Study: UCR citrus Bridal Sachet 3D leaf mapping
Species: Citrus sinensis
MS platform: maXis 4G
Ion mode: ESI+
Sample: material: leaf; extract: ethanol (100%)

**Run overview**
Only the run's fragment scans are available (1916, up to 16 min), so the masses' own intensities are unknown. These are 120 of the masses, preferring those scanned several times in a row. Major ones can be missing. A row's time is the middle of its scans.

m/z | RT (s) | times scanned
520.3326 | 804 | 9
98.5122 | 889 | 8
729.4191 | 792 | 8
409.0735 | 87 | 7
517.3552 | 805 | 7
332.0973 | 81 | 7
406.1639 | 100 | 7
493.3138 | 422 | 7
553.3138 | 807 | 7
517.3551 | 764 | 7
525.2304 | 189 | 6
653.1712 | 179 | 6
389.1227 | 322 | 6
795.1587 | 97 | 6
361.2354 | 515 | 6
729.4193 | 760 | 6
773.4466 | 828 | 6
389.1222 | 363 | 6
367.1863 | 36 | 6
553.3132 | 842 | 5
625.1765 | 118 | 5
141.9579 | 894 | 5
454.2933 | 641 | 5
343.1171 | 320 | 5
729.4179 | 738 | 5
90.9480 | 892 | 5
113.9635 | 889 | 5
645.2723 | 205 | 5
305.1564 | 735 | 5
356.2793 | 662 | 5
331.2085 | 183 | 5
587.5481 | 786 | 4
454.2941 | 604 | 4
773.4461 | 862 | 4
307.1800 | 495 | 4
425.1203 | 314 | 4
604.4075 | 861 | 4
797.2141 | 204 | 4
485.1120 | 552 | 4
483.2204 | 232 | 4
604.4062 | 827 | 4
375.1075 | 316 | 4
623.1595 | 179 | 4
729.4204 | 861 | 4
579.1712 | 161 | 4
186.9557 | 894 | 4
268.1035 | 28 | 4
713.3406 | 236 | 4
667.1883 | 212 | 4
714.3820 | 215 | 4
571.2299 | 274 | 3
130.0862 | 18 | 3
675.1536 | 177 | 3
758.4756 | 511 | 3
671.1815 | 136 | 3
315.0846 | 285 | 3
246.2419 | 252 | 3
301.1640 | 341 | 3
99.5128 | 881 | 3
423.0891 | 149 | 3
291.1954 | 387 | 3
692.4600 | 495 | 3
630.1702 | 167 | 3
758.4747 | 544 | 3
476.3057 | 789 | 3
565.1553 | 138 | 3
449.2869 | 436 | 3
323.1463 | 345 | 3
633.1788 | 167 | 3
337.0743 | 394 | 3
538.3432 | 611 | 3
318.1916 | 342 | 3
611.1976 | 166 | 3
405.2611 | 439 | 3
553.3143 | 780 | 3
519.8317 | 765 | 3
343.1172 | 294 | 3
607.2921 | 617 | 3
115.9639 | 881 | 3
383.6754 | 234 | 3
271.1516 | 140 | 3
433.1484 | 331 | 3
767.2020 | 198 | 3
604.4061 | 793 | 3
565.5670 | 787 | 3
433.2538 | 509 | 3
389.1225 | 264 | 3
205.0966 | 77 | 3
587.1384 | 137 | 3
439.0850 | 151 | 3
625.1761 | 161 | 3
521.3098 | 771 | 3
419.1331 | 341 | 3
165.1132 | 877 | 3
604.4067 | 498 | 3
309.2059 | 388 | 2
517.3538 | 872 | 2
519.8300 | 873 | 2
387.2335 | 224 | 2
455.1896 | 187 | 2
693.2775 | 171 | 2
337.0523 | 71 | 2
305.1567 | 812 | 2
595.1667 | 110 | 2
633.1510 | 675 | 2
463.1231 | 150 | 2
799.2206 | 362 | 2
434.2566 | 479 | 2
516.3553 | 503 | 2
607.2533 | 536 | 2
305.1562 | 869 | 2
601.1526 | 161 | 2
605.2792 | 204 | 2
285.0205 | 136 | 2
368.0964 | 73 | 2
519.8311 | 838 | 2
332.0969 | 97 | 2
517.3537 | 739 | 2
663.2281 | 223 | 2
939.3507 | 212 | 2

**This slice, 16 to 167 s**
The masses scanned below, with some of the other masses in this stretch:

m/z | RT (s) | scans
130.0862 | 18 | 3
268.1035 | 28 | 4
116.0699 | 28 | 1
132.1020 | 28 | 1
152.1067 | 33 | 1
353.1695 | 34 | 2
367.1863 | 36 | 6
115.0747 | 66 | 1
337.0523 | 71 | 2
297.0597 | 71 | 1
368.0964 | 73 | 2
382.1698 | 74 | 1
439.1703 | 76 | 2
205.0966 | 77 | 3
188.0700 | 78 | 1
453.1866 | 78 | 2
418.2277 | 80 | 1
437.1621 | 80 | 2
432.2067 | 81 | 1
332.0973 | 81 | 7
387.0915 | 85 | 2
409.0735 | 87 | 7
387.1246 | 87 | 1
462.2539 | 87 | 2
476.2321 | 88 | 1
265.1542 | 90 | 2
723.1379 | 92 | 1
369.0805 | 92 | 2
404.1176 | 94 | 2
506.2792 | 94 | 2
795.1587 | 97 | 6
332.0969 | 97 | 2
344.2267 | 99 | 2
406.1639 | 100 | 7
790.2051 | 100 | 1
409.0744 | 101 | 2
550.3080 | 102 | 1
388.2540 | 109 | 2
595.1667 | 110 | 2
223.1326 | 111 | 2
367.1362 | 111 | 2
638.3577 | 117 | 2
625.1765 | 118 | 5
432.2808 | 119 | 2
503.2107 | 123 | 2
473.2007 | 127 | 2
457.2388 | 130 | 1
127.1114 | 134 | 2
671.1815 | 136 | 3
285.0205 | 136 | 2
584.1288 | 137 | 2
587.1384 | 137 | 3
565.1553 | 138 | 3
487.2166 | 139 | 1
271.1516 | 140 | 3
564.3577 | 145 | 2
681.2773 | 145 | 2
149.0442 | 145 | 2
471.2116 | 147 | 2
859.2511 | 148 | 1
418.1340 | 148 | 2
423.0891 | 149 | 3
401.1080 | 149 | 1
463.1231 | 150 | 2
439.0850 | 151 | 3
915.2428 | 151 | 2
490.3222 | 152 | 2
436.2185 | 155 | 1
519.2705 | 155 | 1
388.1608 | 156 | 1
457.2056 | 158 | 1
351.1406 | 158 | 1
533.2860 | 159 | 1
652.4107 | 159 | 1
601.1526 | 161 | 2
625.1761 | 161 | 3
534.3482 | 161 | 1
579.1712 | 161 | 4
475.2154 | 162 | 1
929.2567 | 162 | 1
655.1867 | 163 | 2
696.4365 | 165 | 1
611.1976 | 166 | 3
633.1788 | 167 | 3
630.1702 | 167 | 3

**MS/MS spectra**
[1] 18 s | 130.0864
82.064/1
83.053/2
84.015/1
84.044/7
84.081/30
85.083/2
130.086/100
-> Tentatively Pipecolic acid, O=C(O)C1CCCCN1 (C6H11NO2, [M+H]+). Likely class: Carboxylic acids and derivatives.
Structure candidates for C6H11NO2 [M+H]+, most likely first:
69% Pipecolic acid, O=C(O)C1CCCCN1
31% not listed
Fragment ions:
130.086: precursor
84.081: C5H10N+ (CH2O2 lost)
84.044: C4H6NO+ (C2H6O lost)
82.064: C5H8N+ (CH4O2 lost)

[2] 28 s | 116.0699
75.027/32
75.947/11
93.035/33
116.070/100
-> Tentative composition C5H10NO2+.

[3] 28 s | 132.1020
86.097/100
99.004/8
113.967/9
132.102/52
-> Likely formula C6H13NO2 ([M+H]+, ion C6H14NO2+). Likely class: Carboxylic acids and derivatives.
Fragment ions:
132.102: precursor
86.097: C5H12N+ (CH2O2 lost)

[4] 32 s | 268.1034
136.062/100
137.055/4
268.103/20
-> [M+H]+ of C10H13N5O4, probably Adenosine, Nc1ncnc2c1ncn2C1OC(CO)C(O)C1O.
Structure candidates for C10H13N5O4 [M+H]+, most likely first:
79% Adenosine, Nc1ncnc2c1ncn2C1OC(CO)C(O)C1O
21% not listed
Fragment ions:
268.103: precursor
137.055: C3H9N2O4+
136.062: C5H6N5+ protonated adenine

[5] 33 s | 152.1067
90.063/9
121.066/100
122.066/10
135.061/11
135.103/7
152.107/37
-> Ion formula C9H14NO+; adduct and structure open.
Fragment ions:
152.107: precursor
121.066: C8H9O+ (CH5N lost)

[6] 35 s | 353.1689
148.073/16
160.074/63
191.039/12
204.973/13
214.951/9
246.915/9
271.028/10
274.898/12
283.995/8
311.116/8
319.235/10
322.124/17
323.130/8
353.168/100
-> Ion formula C17H25N2O6+; adduct and structure open. This scan alone may not settle the call.

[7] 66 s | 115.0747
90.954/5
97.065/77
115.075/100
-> Likely formula C6H10O2 ([M+H]+, ion C6H11O2+).
Fragment ions:
115.075: precursor
97.065: C6H9O+ (H2O lost)

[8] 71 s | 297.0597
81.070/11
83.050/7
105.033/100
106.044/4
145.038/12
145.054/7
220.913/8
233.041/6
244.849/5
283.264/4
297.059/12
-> Likely formula C13H12O8 ([M+H]+, ion C13H13O8+). This scan alone may not settle the call.
Structure candidates for C13H12O8 [M+H]+, most likely first:
8% 2-(2-benzoyloxy-2-oxoethyl)-2-hydroxybutanedioic acid, O=C(O)CC(O)(CC(=O)OC(=O)c1ccccc1)C(=O)O
5% 2-benzoyloxypropane-1,2,3-tricarboxylic acid, O=C(O)CC(CC(=O)O)(OC(=O)c1ccccc1)C(=O)O
87% not listed
Fragment ions:
297.059: precursor
105.033: C7H5O+
83.050: C5H7O+
81.070: C6H9+

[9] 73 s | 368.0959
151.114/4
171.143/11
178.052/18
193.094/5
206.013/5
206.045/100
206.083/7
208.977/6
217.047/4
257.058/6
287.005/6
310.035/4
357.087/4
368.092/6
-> Likely formula C16H17NO9 ([M+H]+, ion C16H18NO9+). This scan alone may not settle the call.
Structure candidates for C16H17NO9 [M+H]+, most likely first:
17% Xanthurenate-8-O-glucoside, O=C(O)c1cc(O)c2cccc(OC3OC(CO)C(O)C(O)C3O)c2n1
3% O=C(O)c1cc(OC2OC(CO)C(O)C(O)C2O)c2cccc(O)c2n1
80% not listed
Fragment ions:
368.092: precursor
217.047: C12H9O4+
206.045: C10H8NO4+

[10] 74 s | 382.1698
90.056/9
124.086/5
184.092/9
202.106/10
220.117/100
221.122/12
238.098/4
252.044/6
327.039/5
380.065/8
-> [M+H]+ of C15H27NO10; a weak lead is CC(C)(COC1OC(CO)C(O)C(O)C1O)C(O)C(=O)NCCC(=O)O or something close to it. Likely class: Fatty Acyls. This scan alone may not settle the call.
Structure candidates for C15H27NO10 [M+H]+, most likely first:
21% CC(C)(COC1OC(CO)C(O)C(O)C1O)C(O)C(=O)NCCC(=O)O
79% not listed
Fragment ions:
220.117: C9H18NO5+
202.106: C9H16NO4+

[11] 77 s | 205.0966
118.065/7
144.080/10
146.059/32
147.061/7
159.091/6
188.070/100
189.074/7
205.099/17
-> Putatively Tryptophan (C11H12N2O2, [M+H]+): NC(Cc1c[nH]c2ccccc12)C(=O)O The spectrum does not separate it from O=C(O)CNCc1c[nH]c2ccccc12. Belongs to Organoheterocyclic compounds / Indoles and derivatives.
Fragment ions:
188.070: C11H10NO2+ (NH3 lost)
159.091: C10H11N2+ (CH2O2 lost)
146.059: C9H8NO+ (C2H5NO lost)
144.080: C10H10N+ (CH3NO2 lost)
118.065: C8H8N+ (C3H5NO2 lost)

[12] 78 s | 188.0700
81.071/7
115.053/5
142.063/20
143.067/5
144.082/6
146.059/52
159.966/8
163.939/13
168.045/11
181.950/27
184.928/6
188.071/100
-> Appears at about the same time as scan 11, and the two masses fit one molecule, C11H12N2O2, as [M+H]+ there and [M+H-NH3]+ here. That would make the ion C11H10NO2+.
Fragment ions:
188.071: precursor
146.059: C9H8NO+ (C2H2O lost)
144.082: C10H10N+ (CO2 lost)
142.063: C10H8N+ (CH2O2 lost)
115.053: C9H7+ (C2H3NO2 lost)

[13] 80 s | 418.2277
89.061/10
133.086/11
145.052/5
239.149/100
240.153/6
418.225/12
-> Likely formula C16H32O11 ([M+NH4]+, ion C16H36NO11+). Likely class: Organooxygen compounds.
Structure candidates for C16H32O11 [M+NH4]+, most likely first:
20% OCCOCCOCCOCCOCCOC1OC(CO)C(O)C(O)C1O (in silico)
80% not listed
Fragment ions:
418.225: precursor
239.149: C10H23O6+
133.086: C6H13O3+
89.061: C4H9O2+

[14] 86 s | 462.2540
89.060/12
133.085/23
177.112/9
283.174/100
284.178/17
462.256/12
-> Likely formula C18H36O12 ([M+NH4]+, ion C18H40NO12+). Likely class: Organooxygen compounds.
Structure candidates for C18H36O12 [M+NH4]+, most likely first:
20% OCCOCCOCCOCCOCCOCCOC1OC(CO)C(O)C(O)C1O (in silico)
80% not listed
Fragment ions:
462.256: precursor
283.174: C12H27O7+
177.112: C8H17O4+
133.085: C6H13O3+
89.060: C4H9O2+

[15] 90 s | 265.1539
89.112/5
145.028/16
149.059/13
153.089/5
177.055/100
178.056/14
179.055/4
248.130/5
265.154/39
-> Feruloylputrescine, COc1cc(C=CC(=O)NCCCCN)ccc1O; C14H20N2O3, [M+H]+. No standard was run. Likely class: Cinnamic acids and derivatives.
Structure candidates for C14H20N2O3 [M+H]+, most likely first:
94% Feruloylputrescine, COc1cc(C=CC(=O)NCCCCN)ccc1O
6% not listed
Fragment ions:
265.154: precursor
177.055: C10H9O3+ feruloyl acylium
153.089: C9H13O2+
149.059: C9H9O2+ (*C=Cc1ccc(O)c(OC)c1)
145.028: C9H5O2+

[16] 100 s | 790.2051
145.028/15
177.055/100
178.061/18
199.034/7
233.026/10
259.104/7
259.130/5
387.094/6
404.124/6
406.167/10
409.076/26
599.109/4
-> [2M+NH4]+ of C16H18O11, probably O-Feruloylgalactaric acid, COc1cc(C=CC(=O)OC(C(=O)O)C(O)C(O)C(O)C(=O)O)ccc1O. Likely class: Organooxygen compounds. This ion alone may not settle the call.
Fragment ions:
599.109: C21H27O20+
409.076: C18H17O11+
259.130: C16H19O3+
177.055: C10H9O3+ feruloyl acylium
145.028: C9H5O2+

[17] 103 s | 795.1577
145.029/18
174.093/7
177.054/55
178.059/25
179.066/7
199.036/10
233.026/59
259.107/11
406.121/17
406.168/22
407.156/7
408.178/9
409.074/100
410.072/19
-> Appears at about the same time as scan 16, and together they fit one molecule, C16H18O11, as [2M+NH4]+ there and [2M+Na]+ here. The ion is then C32H36NaO22+.
Fragment ions:
259.107: C17H16NaO+
199.036: C10H8NaO3+
179.066: C8H12NaO3+
177.054: C10H9O3+
145.029: C9H5O2+

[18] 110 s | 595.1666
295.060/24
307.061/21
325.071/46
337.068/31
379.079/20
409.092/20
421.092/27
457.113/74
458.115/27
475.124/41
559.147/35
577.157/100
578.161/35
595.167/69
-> Vicenin 2, C27H30O15, [M+H]+, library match (level 2). SMILES O=c1cc(-c2ccc(O)cc2)oc2c(C3OC(CO)C(O)C(O)C3O)c(O)c(C3OC(CO)C(O)C(O)C3O)c(O)c12. Class: Phenylpropanoids and polyketides > Flavonoids.
Fragment ions:
595.167: precursor
577.157: C27H29O14+ (H2O lost)
559.147: C27H27O13+ (2 H2O lost)
475.124: C23H23O11+
421.092: C16H21O13+
337.068: C19H13O6+
325.071: C18H13O6+
307.061: C18H11O5+
295.060: C17H11O5+

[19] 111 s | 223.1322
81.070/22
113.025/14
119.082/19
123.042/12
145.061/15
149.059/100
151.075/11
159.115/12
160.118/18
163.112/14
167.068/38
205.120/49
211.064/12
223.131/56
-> Ion formula C13H19O3+; adduct and structure open.
Fragment ions:
223.131: precursor
205.120: C13H17O2+ (H2O lost)
167.068: C9H11O3+ (C4H8 lost)
163.112: C11H15O+ (C2H4O2 lost)
159.115: C12H15+ (CH2O2 + H2O lost)
151.075: C9H11O2+ (C4H8O lost)
149.059: C9H9O2+ (C4H10O lost)
123.042: C7H7O2+
81.070: C6H9+

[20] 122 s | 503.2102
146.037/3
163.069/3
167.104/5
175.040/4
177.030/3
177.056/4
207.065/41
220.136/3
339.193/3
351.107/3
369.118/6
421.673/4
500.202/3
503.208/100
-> Ion formula C21H36NaO12+; adduct and structure open. This ion alone may not settle the call.
Fragment ions:
503.208: precursor
207.065: C11H11O4+
175.040: C10H7O3+
167.104: C8H16NaO2+

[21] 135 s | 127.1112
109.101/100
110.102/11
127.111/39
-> Ion formula C8H15O+; adduct and structure open.
Fragment ions:
127.111: precursor
109.101: C8H13+ (H2O lost)

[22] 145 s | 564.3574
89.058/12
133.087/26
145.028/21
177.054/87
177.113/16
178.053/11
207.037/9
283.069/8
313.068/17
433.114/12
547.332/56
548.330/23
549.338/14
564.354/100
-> Ion formula C24H54NO13+; adduct and structure open. Likely class: Organooxygen compounds.
Fragment ions:
564.354: precursor
548.330: C23H50NO13+ (CH4 lost)
547.332: C24H51O13+ (NH3 lost)
177.113: C8H17O4+
177.054: C10H9O3+
145.028: C9H5O2+

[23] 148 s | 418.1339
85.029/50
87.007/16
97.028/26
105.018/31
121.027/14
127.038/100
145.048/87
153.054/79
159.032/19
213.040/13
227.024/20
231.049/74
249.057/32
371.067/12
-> Likely formula C17H20O11 ([M+NH4]+, ion C17H24NO11+). Likely class: Organooxygen compounds.
Structure candidates for C17H20O11 [M+NH4]+, most likely first:
11% COC(=O)c1ccccc1OC1OC(COC(=O)CC(=O)O)C(O)C(O)C1O (in silico)
89% not listed
Fragment ions:
231.049: C9H11O7+
213.040: C9H9O6+
153.054: C8H9O3+
145.048: C6H9O4+
127.038: C6H7O3+
121.027: C7H5O2+
105.018: C3H5O4+
97.028: C5H5O2+
87.007: C3H3O3+
85.029: C4H5O2+

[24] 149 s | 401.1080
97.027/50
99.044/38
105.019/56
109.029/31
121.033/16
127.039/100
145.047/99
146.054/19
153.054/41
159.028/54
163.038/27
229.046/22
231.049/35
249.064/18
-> Appears at about the same time as scan 23, and together they fit one molecule, C17H20O11, as [M+NH4]+ there and [M+H]+ here. The ion is then C17H21O11+.
Structure candidates for C17H20O11 [M+H]+, most likely first:
18% COC(=O)c1ccccc1OC1OC(COC(=O)CC(=O)O)C(O)C(O)C1O (in silico)
82% not listed
Fragment ions:
231.049: C9H11O7+
163.038: C9H7O3+
159.028: C6H7O5+
153.054: C8H9O3+
145.047: C6H9O4+
127.039: C6H7O3+
109.029: C6H5O2+
105.019: C3H5O4+
99.044: C5H7O2+
97.027: C5H5O2+

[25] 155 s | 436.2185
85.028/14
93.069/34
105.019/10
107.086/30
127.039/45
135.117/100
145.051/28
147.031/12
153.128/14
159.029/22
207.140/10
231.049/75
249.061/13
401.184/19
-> Ion formula C19H34NO10+; adduct and structure open. Likely class: Prenol lipids.
Fragment ions:
249.061: C9H13O8+
231.049: C9H11O7+
159.029: C6H7O5+
135.117: C10H15+
127.039: C6H7O3+
107.086: C8H11+
105.019: C3H5O4+
93.069: C7H9+
85.028: C4H5O2+

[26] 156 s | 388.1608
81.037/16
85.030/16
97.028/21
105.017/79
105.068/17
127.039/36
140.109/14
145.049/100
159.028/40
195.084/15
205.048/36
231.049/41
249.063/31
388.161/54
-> Tentative composition C17H26NO9+.
Fragment ions:
388.161: precursor
231.049: C9H11O7+
205.048: C11H9O4+
195.084: C7H15O6+
159.028: C6H7O5+
145.049: C6H9O4+
127.039: C6H7O3+
105.068: C8H9+
105.017: C3H5O4+
97.028: C5H5O2+

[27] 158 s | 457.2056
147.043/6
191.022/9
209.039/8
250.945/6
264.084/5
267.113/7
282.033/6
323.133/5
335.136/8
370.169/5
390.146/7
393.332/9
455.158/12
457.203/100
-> Tentative composition C22H33O10+. This ion alone may not settle the call.

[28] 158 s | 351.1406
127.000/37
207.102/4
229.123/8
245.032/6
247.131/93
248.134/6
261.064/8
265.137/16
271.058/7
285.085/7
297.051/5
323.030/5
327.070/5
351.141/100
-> Likely formula C16H24O7 ([M+Na]+, ion C16H24NaO7+).
Fragment ions:
351.141: precursor
229.123: C15H17O2+
207.102: C12H15O3+
127.000: C3H4NaO4+

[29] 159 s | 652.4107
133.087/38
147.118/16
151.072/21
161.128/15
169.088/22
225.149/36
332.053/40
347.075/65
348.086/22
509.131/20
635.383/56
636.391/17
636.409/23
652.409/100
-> Tentative composition C28H62NO15+. This scan alone may not settle the call.

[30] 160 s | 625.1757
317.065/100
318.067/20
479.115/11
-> Formula C28H32O16, ion [M+H]+. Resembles isorhamnetin-3-O-rutinoside (COc1cc(-c2oc3cc(O)cc(O)c3c(=O)c2OC2OC(COC3OC(C)C(O)C(O)C3O)C(O)C(O)C2O)ccc1O) but not peak for peak; possibly an isomer. Alternative with the same formula: Isorhamnetin 3-O-neohesperidoside (COc1cc(-c2oc3cc(O)cc(O)c3c(=O)c2OC2OC(CO)C(O)C(O)C2OC2OC(C)C(O)C(O)C2O)ccc1O). Compound class: Phenylpropanoids and polyketides / Flavonoids.
Fragment ions:
317.065: C16H13O7+

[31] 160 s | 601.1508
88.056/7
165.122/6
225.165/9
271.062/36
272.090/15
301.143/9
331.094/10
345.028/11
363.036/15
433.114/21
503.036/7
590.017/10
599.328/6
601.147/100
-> Tentative composition C27H30NaO14+.

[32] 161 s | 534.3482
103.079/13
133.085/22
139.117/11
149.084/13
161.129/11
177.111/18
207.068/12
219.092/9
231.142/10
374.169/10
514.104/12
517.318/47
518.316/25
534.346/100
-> Tentative composition C23H52NO12+. This scan alone may not settle the call.

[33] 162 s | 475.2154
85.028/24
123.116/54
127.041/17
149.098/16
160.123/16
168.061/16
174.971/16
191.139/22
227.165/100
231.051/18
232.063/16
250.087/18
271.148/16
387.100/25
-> Ion formula C22H35O11+; adduct and structure open. This scan alone may not settle the call. Some main peaks are unassigned, so the spectrum may be mixed.

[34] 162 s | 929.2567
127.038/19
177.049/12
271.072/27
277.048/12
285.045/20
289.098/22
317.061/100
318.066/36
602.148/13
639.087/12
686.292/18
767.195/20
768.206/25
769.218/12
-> Tentative composition C40H49O25+.
Fragment ions:
767.195: C34H39O20+
289.098: C23H13+
285.045: C8H13O11+
277.048: C17H9O4+
271.072: C19H11O2+
127.038: C6H7O3+

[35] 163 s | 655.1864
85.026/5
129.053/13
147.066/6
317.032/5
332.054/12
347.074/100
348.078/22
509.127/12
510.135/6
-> Ion formula C29H35O17+; adduct and structure open. Likely class: Flavonoids.
Fragment ions:
509.127: C23H25O13+
347.074: C17H15O8+
317.032: C8H13O13+
129.053: C6H9O3+

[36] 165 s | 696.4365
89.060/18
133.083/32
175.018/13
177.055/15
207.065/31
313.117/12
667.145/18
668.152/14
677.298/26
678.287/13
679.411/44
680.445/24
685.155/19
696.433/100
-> Ion formula C30H66NO16+; adduct and structure open. This scan alone may not settle the call.

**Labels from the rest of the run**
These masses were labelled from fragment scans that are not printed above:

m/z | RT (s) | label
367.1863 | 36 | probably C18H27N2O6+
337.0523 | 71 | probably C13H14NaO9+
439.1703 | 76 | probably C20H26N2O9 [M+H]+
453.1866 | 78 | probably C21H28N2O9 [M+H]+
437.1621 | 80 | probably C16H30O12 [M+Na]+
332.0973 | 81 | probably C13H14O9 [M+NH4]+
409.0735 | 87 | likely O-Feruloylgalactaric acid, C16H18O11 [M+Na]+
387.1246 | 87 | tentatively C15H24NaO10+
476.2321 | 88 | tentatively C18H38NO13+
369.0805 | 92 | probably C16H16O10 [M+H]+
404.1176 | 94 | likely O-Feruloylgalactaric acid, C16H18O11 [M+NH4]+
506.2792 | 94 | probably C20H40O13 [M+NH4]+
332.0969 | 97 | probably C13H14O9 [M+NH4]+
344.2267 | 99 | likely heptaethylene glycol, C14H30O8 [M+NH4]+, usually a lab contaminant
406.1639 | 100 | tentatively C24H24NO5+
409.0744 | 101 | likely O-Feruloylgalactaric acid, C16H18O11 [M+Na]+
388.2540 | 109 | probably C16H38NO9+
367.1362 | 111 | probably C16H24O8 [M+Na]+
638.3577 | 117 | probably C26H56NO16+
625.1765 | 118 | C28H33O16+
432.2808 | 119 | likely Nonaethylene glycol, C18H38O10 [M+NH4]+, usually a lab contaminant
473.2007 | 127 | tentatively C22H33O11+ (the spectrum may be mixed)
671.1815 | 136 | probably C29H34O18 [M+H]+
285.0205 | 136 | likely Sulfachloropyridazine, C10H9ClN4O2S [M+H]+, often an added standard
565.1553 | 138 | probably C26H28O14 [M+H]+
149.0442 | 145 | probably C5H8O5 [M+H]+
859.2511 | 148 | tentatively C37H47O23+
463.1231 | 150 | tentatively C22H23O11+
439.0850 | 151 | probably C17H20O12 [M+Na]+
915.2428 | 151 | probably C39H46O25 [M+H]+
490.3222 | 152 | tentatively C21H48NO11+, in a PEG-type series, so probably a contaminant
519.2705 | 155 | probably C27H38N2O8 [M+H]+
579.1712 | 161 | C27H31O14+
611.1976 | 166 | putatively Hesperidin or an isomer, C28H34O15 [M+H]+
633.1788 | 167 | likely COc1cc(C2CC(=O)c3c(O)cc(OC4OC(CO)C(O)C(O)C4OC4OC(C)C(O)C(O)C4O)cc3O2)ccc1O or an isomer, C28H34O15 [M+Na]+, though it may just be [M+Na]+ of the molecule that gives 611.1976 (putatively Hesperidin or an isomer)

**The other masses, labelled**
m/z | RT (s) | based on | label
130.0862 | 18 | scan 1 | tentatively Pipecolic acid, C6H11NO2 [M+H]+
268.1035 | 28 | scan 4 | likely Adenosine, C10H13N5O4 [M+H]+
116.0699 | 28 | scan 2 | tentatively C5H10NO2+
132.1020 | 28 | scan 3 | probably C6H13NO2 [M+H]+
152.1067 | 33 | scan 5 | C9H14NO+
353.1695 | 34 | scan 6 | probably C17H25N2O6+
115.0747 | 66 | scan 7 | probably C6H10O2 [M+H]+
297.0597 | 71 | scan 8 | probably C13H12O8 [M+H]+
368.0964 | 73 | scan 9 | probably C16H17NO9 [M+H]+
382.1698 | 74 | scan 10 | tentatively CC(C)(COC1OC(CO)C(O)C(O)C1O)C(O)C(=O)NCCC(=O)O or an isomer, C15H27NO10 [M+H]+
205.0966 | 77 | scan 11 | putatively Tryptophan or an isomer, C11H12N2O2 [M+H]+
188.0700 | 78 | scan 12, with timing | probably [M+H-NH3]+ of the molecule that gives 205.0966 (putatively Tryptophan or an isomer)
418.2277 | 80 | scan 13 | probably C16H32O11 [M+NH4]+
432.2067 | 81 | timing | probably [M+NH4]+ of the molecule that gives 437.1621 (C16H30O12)
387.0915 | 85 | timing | probably [M+H]+ of the molecule that gives 409.0735 (likely O-Feruloylgalactaric acid)
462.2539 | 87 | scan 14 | probably C18H36O12 [M+NH4]+
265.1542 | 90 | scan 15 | Feruloylputrescine, C14H20N2O3 [M+H]+
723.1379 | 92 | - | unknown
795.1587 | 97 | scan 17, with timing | probably [2M+Na]+ of the molecule that gives 404.1176 (likely O-Feruloylgalactaric acid)
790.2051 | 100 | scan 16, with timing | probably [2M+NH4]+ of the molecule that gives 409.0744 (likely O-Feruloylgalactaric acid)
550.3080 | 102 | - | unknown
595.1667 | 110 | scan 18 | putatively Vicenin 2, C27H30O15 [M+H]+
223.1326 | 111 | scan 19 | C13H19O3+
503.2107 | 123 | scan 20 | probably C21H36NaO12+
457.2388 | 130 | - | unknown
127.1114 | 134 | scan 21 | C8H15O+
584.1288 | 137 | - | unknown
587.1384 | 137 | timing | probably [M+Na]+ of the molecule that gives 565.1553 (C26H28O14)
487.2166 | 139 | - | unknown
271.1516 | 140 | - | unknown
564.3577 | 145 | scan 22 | C24H54NO13+, in a PEG-type series, so probably a contaminant
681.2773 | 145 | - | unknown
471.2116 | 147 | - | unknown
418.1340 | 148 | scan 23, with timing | probably [M+NH4]+ of the molecule that gives 401.1080 (C17H20O11)
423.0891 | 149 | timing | probably [M+Na]+ of the molecule that gives 401.1080 (C17H20O11)
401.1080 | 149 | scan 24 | probably C17H20O11 [M+H]+
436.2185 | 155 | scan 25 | C19H34NO10+
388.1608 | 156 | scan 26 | tentatively C17H26NO9+
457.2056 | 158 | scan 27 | tentatively C22H33O10+
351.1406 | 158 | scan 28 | probably C16H24O7 [M+Na]+
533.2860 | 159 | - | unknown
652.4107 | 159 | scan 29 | tentatively C28H62NO15+, in a PEG-type series, so probably a contaminant
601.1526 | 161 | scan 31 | tentatively C27H30NaO14+
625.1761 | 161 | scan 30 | tentatively isorhamnetin-3-O-rutinoside or an isomer, C28H32O16 [M+H]+
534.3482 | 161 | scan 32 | tentatively C23H52NO12+, in a PEG-type series, so probably a contaminant
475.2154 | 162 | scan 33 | probably C22H35O11+ (the spectrum may be mixed)
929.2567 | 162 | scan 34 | tentatively C40H49O25+
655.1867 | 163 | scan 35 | C29H35O17+
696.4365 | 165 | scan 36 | probably C30H66NO16+, in a PEG-type series, so probably a contaminant
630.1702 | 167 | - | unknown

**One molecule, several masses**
- At 77 s, 2 masses probably come from one molecule, putatively Tryptophan or an isomer (C11H12N2O2): 205.0966 [M+H]+ and 188.0700 [M+H-NH3]+.
- At 80 s, 2 masses probably come from one molecule, C16H30O12: 437.1621 [M+Na]+ and 432.2067 [M+NH4]+.
- At 87 s, 2 masses probably come from one molecule, likely O-Feruloylgalactaric acid (C16H18O11): 409.0735 [M+Na]+ and 387.0915 [M+H]+.
- At 94 s, 2 masses probably come from one molecule, likely O-Feruloylgalactaric acid (C16H18O11): 404.1176 [M+NH4]+ and 795.1587 [2M+Na]+.
- At 101 s, 2 masses probably come from one molecule, likely O-Feruloylgalactaric acid (C16H18O11): 409.0744 [M+Na]+ and 790.2051 [2M+NH4]+.
- At 138 s, 2 masses probably come from one molecule, C26H28O14: 565.1553 [M+H]+ and 587.1384 [M+Na]+.
- At 149 s, 3 masses probably come from one molecule, C17H20O11: 401.1080 [M+H]+, 423.0891 [M+Na]+ and 418.1340 [M+NH4]+.